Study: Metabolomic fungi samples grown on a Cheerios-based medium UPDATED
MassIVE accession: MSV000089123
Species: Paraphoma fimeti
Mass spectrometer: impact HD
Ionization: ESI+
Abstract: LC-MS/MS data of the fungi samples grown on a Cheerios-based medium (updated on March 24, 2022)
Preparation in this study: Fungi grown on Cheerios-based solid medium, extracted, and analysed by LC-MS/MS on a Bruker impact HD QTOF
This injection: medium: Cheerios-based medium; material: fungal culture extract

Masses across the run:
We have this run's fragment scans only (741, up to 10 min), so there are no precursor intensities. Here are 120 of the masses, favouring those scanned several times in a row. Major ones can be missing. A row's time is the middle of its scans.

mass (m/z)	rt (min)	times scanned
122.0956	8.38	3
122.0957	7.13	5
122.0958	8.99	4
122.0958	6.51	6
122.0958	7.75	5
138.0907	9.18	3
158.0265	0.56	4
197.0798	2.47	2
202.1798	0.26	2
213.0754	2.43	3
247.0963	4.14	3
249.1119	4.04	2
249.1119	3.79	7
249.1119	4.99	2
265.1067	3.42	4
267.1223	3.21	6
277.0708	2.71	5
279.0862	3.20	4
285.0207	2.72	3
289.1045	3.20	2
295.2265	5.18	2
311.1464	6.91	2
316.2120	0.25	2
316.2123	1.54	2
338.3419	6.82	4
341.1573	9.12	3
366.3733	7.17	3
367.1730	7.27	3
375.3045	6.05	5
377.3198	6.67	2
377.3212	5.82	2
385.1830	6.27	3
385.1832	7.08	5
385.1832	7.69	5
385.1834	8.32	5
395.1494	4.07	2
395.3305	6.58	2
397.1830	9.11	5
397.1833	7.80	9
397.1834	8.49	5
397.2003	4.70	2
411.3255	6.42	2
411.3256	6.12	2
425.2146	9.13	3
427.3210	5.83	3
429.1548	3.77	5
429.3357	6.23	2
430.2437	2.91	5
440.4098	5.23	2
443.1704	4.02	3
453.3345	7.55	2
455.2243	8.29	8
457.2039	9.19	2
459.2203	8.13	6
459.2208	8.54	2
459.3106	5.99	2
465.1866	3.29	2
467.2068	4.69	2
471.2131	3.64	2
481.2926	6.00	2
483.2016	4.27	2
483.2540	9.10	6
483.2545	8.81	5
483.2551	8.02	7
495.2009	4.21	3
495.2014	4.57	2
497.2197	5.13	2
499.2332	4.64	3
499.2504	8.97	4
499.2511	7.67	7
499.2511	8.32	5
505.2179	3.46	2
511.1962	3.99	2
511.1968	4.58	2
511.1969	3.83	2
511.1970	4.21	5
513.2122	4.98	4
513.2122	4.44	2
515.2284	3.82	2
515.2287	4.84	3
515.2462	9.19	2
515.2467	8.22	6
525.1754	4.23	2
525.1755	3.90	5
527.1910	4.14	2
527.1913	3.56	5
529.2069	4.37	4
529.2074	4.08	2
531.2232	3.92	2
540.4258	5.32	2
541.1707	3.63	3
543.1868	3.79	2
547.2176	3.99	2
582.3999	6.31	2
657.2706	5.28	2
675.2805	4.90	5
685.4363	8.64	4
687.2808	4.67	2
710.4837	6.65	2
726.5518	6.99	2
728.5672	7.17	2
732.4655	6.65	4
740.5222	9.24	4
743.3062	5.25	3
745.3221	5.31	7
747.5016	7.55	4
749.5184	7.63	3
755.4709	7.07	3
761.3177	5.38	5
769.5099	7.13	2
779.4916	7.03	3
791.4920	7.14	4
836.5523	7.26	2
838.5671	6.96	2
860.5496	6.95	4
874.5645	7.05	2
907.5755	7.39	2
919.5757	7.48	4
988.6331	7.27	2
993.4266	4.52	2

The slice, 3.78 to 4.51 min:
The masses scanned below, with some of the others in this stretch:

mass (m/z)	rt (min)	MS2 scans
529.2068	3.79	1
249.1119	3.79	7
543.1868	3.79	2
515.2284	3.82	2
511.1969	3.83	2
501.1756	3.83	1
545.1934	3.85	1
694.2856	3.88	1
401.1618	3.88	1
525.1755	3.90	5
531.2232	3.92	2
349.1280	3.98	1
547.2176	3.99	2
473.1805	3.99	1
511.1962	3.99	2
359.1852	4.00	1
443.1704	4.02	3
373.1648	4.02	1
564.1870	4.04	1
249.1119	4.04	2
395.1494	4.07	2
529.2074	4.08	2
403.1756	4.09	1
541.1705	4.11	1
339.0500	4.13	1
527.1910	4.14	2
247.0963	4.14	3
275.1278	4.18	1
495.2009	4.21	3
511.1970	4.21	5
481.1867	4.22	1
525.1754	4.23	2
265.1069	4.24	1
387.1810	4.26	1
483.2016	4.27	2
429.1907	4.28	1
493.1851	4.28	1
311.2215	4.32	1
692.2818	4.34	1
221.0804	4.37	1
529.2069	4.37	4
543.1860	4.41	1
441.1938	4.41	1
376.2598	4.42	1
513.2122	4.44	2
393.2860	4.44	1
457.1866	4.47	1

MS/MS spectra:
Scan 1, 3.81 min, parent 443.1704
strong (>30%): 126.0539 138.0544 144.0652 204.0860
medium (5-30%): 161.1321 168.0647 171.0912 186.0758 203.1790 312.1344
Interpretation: By mass alone: 161.1321 C12H17+, 144.0652 C6H10NO3+.

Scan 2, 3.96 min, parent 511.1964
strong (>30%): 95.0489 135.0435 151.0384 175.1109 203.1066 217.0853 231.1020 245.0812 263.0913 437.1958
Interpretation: Likely formula C28H30O9 ([M+H]+, ion C28H31O9+). (p = 0.83).
Peak assignments: 437.1958 C26H29O6+; 263.0913 C14H15O5+; 245.0812 C14H13O4+; 231.1020 C14H15O3+; 217.0853 C13H13O3+; 203.1066 C13H15O2+; 175.1109 C12H15O+; 151.0384 C8H7O3+; 135.0435 C8H7O2+; 95.0489 C6H7O+

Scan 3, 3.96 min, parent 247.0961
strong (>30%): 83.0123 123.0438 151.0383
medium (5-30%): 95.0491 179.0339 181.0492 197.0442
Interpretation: Likely formula C14H14O4 ([M+H]+, ion C14H15O4+). (p = 0.87).
Peak assignments: 181.0492 C9H9O4+; 179.0339 C9H7O4+; 151.0383 C8H7O3+; 95.0491 C6H7O+; 83.0123 C4H3O2+
Ranked candidates for C14H14O4 [M+H]+: CC=CC=CC(=O)C1=C(C)C(=O)C(O)=C(C)C1=O: 7%; CC=CC=CC(=O)c1cc(C=O)c(OC)cc1O: 6%; CC=CC=CC(=O)CC1=CC(=O)C(C)=C(O)C1=O: 3%; not listed: 84%

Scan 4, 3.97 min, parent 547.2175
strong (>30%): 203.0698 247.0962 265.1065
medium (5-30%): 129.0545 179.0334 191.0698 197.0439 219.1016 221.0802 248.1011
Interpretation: Ion formula C28H35O11+; adduct and structure open. (p = 0.99).
Peak assignments: 265.1065 C14H17O5+; 247.0962 C14H15O4+; 221.0802 C12H13O4+; 219.1016 C13H15O3+; 203.0698 C12H11O3+; 197.0439 C9H9O5+; 191.0698 C11H11O3+; 179.0334 C9H7O4+; 129.0545 C6H9O3+

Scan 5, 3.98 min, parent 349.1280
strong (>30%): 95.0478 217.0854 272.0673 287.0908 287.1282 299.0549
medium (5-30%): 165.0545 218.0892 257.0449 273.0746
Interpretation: Best ion formula, uncertain: C18H21O7+. (p = 0.83).
Peak assignments: 287.1282 C17H19O4+; 287.0908 C16H15O5+; 273.0746 C15H13O5+; 272.0673 C15H12O5+•; 217.0854 C13H13O3+; 165.0545 C9H9O3+; 95.0478 C6H7O+

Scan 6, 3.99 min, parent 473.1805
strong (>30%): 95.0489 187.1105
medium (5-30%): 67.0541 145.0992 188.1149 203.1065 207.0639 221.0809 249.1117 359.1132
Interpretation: Best ion formula, uncertain: C25H29O9+. (p = 0.57).
Peak assignments: 359.1132 C19H19O7+; 249.1117 C14H17O4+; 221.0809 C12H13O4+; 207.0639 C11H11O4+; 203.1065 C13H15O2+; 187.1105 C13H15O+; 95.0489 C6H7O+; 67.0541 C5H7+

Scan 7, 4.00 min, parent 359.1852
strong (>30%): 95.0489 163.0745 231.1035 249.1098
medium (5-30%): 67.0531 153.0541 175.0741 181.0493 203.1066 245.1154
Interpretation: Likely formula C21H26O5 ([M+H]+, ion C21H27O5+). (p = 0.80).
Peak assignments: 249.1098 C14H17O4+; 245.1154 C15H17O3+; 203.1066 C13H15O2+; 181.0493 C9H9O4+; 175.0741 C11H11O2+; 163.0745 C10H11O2+; 153.0541 C8H9O3+; 95.0489 C6H7O+; 67.0531 C5H7+

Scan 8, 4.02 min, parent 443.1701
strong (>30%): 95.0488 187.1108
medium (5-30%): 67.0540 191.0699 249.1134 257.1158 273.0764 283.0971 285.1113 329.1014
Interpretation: Best ion formula, uncertain: C24H27O8+. (p = 0.78).
Peak assignments: 329.1014 C18H17O6+; 285.1113 C17H17O4+; 283.0971 C17H15O4+; 273.0764 C15H13O5+; 257.1158 C16H17O3+; 191.0699 C11H11O3+; 187.1108 C13H15O+; 95.0488 C6H7O+; 67.0540 C5H7+

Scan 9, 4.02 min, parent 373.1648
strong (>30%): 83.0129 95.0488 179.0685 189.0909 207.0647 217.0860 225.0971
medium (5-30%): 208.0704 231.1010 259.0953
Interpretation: Ion formula C21H25O6+; adduct and structure open. (p = 1.00).
Peak assignments: 259.0953 C15H15O4+; 231.1010 C14H15O3+; 217.0860 C13H13O3+; 207.0647 C11H11O4+; 189.0909 C12H13O2+; 179.0685 C10H11O3+; 95.0488 C6H7O+; 83.0129 C4H3O2+

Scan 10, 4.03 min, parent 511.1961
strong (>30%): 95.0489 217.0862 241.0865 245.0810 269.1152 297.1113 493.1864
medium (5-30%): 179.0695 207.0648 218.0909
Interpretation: Best ion formula, uncertain: C28H31O9+. (p = 0.83).
Peak assignments: 493.1864 C28H29O8+; 297.1113 C18H17O4+; 269.1152 C17H17O3+; 245.0810 C14H13O4+; 241.0865 C15H13O3+; 217.0862 C13H13O3+; 207.0648 C11H11O4+; 179.0695 C10H11O3+; 95.0489 C6H7O+

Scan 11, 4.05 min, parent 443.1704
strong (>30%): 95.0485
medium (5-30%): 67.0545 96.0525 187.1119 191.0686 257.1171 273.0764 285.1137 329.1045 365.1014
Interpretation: Best ion formula, uncertain: C24H27O8+. (p = 0.78).
Peak assignments: 365.1014 C21H17O6+; 273.0764 C15H13O5+; 257.1171 C16H17O3+; 191.0686 C11H11O3+; 187.1119 C13H15O+; 95.0485 C6H7O+; 67.0545 C5H7+

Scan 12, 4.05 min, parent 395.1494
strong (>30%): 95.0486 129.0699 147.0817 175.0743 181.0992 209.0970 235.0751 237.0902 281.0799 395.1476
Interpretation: Best ion formula, uncertain: C23H23O6+. (p = 0.81).
Peak assignments: 395.1476 C23H23O6+ (precursor); 281.0799 C17H13O4+; 237.0902 C16H13O2+; 235.0751 C16H11O2+; 209.0970 C15H13O+; 181.0992 C14H13+; 175.0743 C11H11O2+; 129.0699 C10H9+; 95.0486 C6H7O+

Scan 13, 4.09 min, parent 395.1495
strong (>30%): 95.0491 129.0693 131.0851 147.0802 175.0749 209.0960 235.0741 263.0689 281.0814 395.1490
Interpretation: Best ion formula, uncertain: C23H23O6+. (p = 0.81).
Peak assignments: 395.1490 C23H23O6+ (precursor); 281.0814 C17H13O4+; 263.0689 C17H11O3+; 235.0741 C16H11O2+; 209.0960 C15H13O+; 175.0749 C11H11O2+; 147.0802 C10H11O+; 131.0851 C10H11+; 129.0693 C10H9+; 95.0491 C6H7O+

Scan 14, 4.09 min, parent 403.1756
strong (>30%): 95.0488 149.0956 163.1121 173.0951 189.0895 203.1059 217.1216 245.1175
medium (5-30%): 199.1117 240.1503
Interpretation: Likely formula C22H26O7 ([M+H]+, ion C22H27O7+). (p = 0.86).
Peak assignments: 245.1175 C15H17O3+; 240.1503 C17H20O+•; 217.1216 C14H17O2+; 203.1059 C13H15O2+; 199.1117 C14H15O+; 189.0895 C12H13O2+; 173.0951 C12H13O+; 163.1121 C11H15O+; 149.0956 C10H13O+; 95.0488 C6H7O+

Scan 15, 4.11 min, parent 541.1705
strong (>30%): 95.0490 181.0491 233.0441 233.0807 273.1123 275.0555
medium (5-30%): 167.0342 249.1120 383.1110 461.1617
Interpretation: Best ion formula, uncertain: C28H29O11+. (p = 0.59).
Peak assignments: 383.1110 C21H19O7+; 275.0555 C14H11O6+; 273.1123 C16H17O4+; 249.1120 C14H17O4+; 233.0807 C13H13O4+; 233.0441 C12H9O5+; 181.0491 C9H9O4+; 167.0342 C8H7O4+; 95.0490 C6H7O+

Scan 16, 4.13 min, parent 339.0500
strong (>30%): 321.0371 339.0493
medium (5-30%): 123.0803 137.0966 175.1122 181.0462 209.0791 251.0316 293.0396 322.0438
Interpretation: Losses from the precursor: H2O to 321.0371. By mass alone: 137.0966 C9H13O+.

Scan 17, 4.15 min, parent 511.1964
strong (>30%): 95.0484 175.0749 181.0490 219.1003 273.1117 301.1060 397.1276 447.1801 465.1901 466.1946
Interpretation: Likely formula C28H30O9 ([M+H]+, ion C28H31O9+). (p = 0.73).
Peak assignments: 465.1901 C27H29O7+; 447.1801 C27H27O6+; 397.1276 C22H21O7+; 301.1060 C17H17O5+; 273.1117 C16H17O4+; 219.1003 C13H15O3+; 181.0490 C9H9O4+; 175.0749 C11H11O2+; 95.0484 C6H7O+
Ranked candidates for C28H30O9 [M+H]+: Physalin C, C=C1C(=O)OC2CC1(C)C1C(=O)C3(O)OC14C(O)(CCC1C3CC=C3CC=CC(=O)C31C)C(=O)OC24C: 14%; C=C1C(=O)OC2CC1(C)C1C(=O)C3(O)OC14C(O)(CCC1C3CC=C3C=CCC(=O)C31C)C(=O)OC24C: 12%; Physalin B, CC12C(=O)C=CCC1=CCC1C2CCC2(O)C(=O)OC3(C)C4CC5(C)C(COC16OC23C5C6=O)C(=O)O4: 9%; not listed: 65%

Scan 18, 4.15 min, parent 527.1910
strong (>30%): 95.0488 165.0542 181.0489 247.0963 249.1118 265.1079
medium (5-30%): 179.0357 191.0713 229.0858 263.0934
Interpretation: Ion formula C28H31O10+; adduct and structure open. (p = 0.94).
Peak assignments: 265.1079 C14H17O5+; 249.1118 C14H17O4+; 247.0963 C14H15O4+; 229.0858 C14H13O3+; 181.0489 C9H9O4+; 165.0542 C9H9O3+; 95.0488 C6H7O+

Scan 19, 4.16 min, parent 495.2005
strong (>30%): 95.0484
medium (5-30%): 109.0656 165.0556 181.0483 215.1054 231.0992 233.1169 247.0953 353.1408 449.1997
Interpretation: Best ion formula, uncertain: C28H31O8+. (p = 0.59).
Peak assignments: 247.0953 C14H15O4+; 233.1169 C14H17O3+; 231.0992 C14H15O3+; 215.1054 C14H15O2+; 181.0483 C9H9O4+; 109.0656 C7H9O+; 95.0484 C6H7O+

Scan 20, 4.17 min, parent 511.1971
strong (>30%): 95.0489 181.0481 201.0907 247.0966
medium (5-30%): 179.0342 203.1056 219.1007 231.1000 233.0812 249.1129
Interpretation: Best ion formula, uncertain: C28H31O9+. (p = 0.61).
Peak assignments: 249.1129 C14H17O4+; 247.0966 C14H15O4+; 233.0812 C13H13O4+; 231.1000 C14H15O3+; 219.1007 C13H15O3+; 203.1056 C13H15O2+; 201.0907 C13H13O2+; 181.0481 C9H9O4+; 179.0342 C9H7O4+; 95.0489 C6H7O+

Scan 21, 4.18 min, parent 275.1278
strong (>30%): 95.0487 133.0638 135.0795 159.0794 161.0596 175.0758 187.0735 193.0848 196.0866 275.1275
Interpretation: Ion formula C16H19O4+; adduct and structure open. (p = 1.00).
Peak assignments: 275.1275 C16H19O4+ (precursor); 196.0866 C14H12O+•; 193.0848 C11H13O3+; 187.0735 C12H11O2+; 175.0758 C11H11O2+; 161.0596 C10H9O2+; 159.0794 C11H11O+; 135.0795 C9H11O+; 133.0638 C9H9O+; 95.0487 C6H7O+

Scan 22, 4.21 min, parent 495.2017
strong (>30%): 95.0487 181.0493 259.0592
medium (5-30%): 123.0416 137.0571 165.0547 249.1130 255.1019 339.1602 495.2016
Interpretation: Candidate ion formulas, none certain: C23H36NaO8S+ 0.46.

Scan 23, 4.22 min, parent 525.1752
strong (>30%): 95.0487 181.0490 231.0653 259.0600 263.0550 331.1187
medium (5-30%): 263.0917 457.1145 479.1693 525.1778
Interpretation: Losses from the precursor: CH2O2 to 479.1693. Candidate ion formulas, none certain: C28H29O10+ 0.61; C20H33N2O12S+ 0.23. If C28H29O10+: assigned ions: 479.1693 C27H27O8+, 457.1145 C23H21O10+, 331.1187 C18H19O6+, 263.0917 C14H15O5+, 263.0550 C13H11O6+, 259.0600 C14H11O5+, 231.0653 C13H11O4+, 181.0490 C9H9O4+, 95.0487 C6H7O+.

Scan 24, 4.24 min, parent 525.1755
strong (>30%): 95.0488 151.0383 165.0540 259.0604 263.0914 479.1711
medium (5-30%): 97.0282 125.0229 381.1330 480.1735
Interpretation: Best ion formula, uncertain: C28H29O10+. (p = 0.60).
Peak assignments: 479.1711 C27H27O8+; 381.1330 C22H21O6+; 263.0914 C14H15O5+; 259.0604 C14H11O5+; 165.0540 C9H9O3+; 151.0383 C8H7O3+; 125.0229 C6H5O3+; 97.0282 C5H5O2+; 95.0488 C6H7O+

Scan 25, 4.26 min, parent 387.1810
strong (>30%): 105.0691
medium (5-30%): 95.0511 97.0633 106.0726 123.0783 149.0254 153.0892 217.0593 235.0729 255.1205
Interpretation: Likely formula C22H26O6 ([M+H]+, ion C22H27O6+). (p = 0.78).
Peak assignments: 255.1205 C13H19O5+; 153.0892 C9H13O2+; 105.0691 C8H9+; 97.0633 C6H9O+
Ranked candidates for C22H26O6 [M+H]+: Cc1ccc(C2OC3COC(c4ccc(C)cc4)OC3C(C(O)CO)O2)cc1: 43%; Cc1cccc(C2OC3COC(c4cccc(C)c4)OC3C(C(O)CO)O2)c1: 8%; Cc1ccc(C2OC3COC(c4ccccc4C)OC3C(C(O)CO)O2)cc1: 5%; not listed: 44%

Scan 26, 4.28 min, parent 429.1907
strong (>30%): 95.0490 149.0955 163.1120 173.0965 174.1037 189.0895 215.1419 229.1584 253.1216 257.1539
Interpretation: Candidate ion formulas, none certain: C24H29O7+ 0.68. If C24H29O7+: peaks explained: 257.1539 C17H21O2+, 253.1216 C17H17O2+, 229.1584 C16H21O+, 215.1419 C15H19O+, 189.0895 C12H13O2+, 173.0965 C12H13O+, 163.1120 C11H15O+, 149.0955 C10H13O+, 95.0490 C6H7O+.

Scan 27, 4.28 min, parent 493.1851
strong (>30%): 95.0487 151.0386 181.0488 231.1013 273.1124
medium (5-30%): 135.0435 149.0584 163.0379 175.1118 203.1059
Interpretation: Ion formula C28H29O8+; adduct and structure open. Another ion of the same compound would help confirm this. (p = 0.91).
Peak assignments: 273.1124 C16H17O4+; 231.1013 C14H15O3+; 203.1059 C13H15O2+; 181.0488 C9H9O4+; 175.1118 C12H15O+; 163.0379 C9H7O3+; 151.0386 C8H7O3+; 149.0584 C9H9O2+; 135.0435 C8H7O2+; 95.0487 C6H7O+

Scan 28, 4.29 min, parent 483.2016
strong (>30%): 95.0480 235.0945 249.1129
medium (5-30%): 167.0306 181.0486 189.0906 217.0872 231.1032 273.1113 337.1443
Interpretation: Losses from the precursor: C6H10O4 to 337.1443.

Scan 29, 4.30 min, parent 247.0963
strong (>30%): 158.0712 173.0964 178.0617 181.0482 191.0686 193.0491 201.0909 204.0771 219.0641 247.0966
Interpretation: Ion formula C14H15O4+; adduct and structure open. (p = 1.00).
Peak assignments: 247.0966 C14H15O4+ (precursor); 219.0641 C12H11O4+; 204.0771 C12H12O3+•; 201.0909 C13H13O2+; 193.0491 C10H9O4+; 191.0686 C11H11O3+; 181.0482 C9H9O4+; 178.0617 C10H10O3+•; 173.0964 C12H13O+; 158.0712 C11H10O+•

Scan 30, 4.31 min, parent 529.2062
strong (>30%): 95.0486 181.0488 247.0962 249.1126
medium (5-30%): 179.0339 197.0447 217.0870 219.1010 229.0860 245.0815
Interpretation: Ion formula C28H33O10+; adduct and structure open. (p = 1.00).
Peak assignments: 249.1126 C14H17O4+; 247.0962 C14H15O4+; 245.0815 C14H13O4+; 229.0860 C14H13O3+; 219.1010 C13H15O3+; 197.0447 C9H9O5+; 181.0488 C9H9O4+; 179.0339 C9H7O4+; 95.0486 C6H7O+

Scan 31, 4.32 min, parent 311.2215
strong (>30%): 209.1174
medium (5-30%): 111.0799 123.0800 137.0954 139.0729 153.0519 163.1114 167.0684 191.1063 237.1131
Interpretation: Best ion formula, uncertain: C18H31O4+. (p = 0.80).
Peak assignments: 209.1174 C12H17O3+; 167.0684 C9H11O3+; 163.1114 C11H15O+; 137.0954 C9H13O+; 111.0799 C7H11O+

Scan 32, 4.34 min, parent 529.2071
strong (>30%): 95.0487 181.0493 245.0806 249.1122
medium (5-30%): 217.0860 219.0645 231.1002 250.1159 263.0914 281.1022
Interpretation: Likely formula C28H32O10 ([M+H]+, ion C28H33O10+). (p = 0.79).
Peak assignments: 281.1022 C14H17O6+; 263.0914 C14H15O5+; 249.1122 C14H17O4+; 245.0806 C14H13O4+; 231.1002 C14H15O3+; 219.0645 C12H11O4+; 217.0860 C13H13O3+; 181.0493 C9H9O4+; 95.0487 C6H7O+

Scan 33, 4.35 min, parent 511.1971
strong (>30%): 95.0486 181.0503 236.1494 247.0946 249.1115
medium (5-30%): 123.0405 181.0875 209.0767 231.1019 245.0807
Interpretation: Ion formula C28H31O9+; adduct and structure open. This scan alone may not settle the call. (p = 0.97).
Peak assignments: 249.1115 C14H17O4+; 247.0946 C14H15O4+; 245.0807 C14H13O4+; 231.1019 C14H15O3+; 95.0486 C6H7O+

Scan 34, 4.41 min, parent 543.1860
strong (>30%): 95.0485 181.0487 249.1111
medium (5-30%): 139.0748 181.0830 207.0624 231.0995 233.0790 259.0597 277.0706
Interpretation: Best ion formula, uncertain: C28H31O11+. (p = 0.57).
Peak assignments: 277.0706 C14H13O6+; 259.0597 C14H11O5+; 249.1111 C14H17O4+; 233.0790 C13H13O4+; 231.0995 C14H15O3+; 181.0487 C9H9O4+; 139.0748 C8H11O2+; 95.0485 C6H7O+

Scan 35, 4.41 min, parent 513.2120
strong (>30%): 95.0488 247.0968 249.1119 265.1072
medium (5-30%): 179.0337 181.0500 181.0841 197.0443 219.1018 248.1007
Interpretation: Ion formula C28H33O9+; adduct and structure open. (p = 0.99).
Peak assignments: 265.1072 C14H17O5+; 249.1119 C14H17O4+; 247.0968 C14H15O4+; 219.1018 C13H15O3+; 197.0443 C9H9O5+; 181.0841 C10H13O3+; 181.0500 C9H9O4+; 179.0337 C9H7O4+; 95.0488 C6H7O+
Ranked candidates for C28H32O9 [M+H]+: Bisvertinolone, CC=CC=CC(=O)C1=C(O)C2(C)C3C(C(=O)C=CC=CC)=C(O)C(C)=C(O)C3(C)OC2(O)C(C)(O)C1=O: 29%; not listed: 71%

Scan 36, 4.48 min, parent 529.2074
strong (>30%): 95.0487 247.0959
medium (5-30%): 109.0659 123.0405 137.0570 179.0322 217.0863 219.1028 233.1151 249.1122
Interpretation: Best ion formula, uncertain: C28H33O10+. (p = 0.79).
Peak assignments: 249.1122 C14H17O4+; 247.0959 C14H15O4+; 233.1151 C14H17O3+; 217.0863 C13H13O3+; 179.0322 C9H7O4+; 95.0487 C6H7O+

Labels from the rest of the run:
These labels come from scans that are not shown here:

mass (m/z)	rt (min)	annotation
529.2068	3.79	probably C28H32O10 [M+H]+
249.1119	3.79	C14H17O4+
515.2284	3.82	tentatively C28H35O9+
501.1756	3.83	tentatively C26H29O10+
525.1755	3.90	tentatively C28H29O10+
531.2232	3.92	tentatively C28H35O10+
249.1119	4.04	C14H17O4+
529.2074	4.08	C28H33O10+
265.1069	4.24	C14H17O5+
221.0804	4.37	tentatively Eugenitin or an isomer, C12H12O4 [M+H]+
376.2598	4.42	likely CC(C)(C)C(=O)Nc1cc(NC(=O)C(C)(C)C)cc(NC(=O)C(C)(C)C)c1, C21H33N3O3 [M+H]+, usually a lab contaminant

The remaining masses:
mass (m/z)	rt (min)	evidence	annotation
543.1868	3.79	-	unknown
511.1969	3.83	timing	probably [M+H-H2O]+ of the molecule that gives 529.2068 (C28H32O10)
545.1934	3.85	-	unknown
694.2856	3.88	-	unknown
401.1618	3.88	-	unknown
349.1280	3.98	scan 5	tentatively C18H21O7+
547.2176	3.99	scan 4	C28H35O11+
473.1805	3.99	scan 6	tentatively C25H29O9+
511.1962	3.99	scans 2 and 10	probably C28H30O9 [M+H]+
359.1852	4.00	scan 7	probably C21H26O5 [M+H]+
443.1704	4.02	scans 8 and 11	tentatively C24H27O8+
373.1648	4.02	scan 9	C21H25O6+
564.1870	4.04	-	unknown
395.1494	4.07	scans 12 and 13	tentatively C23H23O6+
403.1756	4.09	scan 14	probably C22H26O7 [M+H]+
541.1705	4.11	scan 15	tentatively C28H29O11+
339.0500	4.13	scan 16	unknown
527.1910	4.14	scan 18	C28H31O10+
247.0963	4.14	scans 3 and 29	probably C14H14O4 [M+H]+
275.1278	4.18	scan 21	C16H19O4+
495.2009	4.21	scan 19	tentatively C28H31O8+
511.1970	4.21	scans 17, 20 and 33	probably C28H30O9 [M+H]+
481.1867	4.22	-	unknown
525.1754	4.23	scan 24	tentatively C28H29O10+
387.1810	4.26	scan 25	probably C22H26O6 [M+H]+
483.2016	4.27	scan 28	unknown
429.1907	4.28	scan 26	unknown
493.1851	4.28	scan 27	probably C28H29O8+
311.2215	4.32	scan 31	tentatively C18H31O4+
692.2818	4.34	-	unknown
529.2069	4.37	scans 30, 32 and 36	probably C28H32O10 [M+H]+
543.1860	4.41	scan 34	tentatively C28H31O11+
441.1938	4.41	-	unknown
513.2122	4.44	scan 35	C28H33O9+
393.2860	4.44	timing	probably [M+NH4]+ of the molecule that gives 376.2598 (C21H33N3O3), usually a lab contaminant
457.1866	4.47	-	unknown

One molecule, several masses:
- At 3.79 min, 2 masses probably come from one molecule, C28H32O10: 529.2068 [M+H]+ and 511.1969 [M+H-H2O]+.
- At 4.42 min, 2 masses probably come from one molecule, likely CC(C)(C)C(=O)Nc1cc(NC(=O)C(C)(C)C)cc(NC(=O)C(C)(C)C)c1 (C21H33N3O3), usually a lab contaminant: 376.2598 [M+H]+ and 393.2860 [M+NH4]+.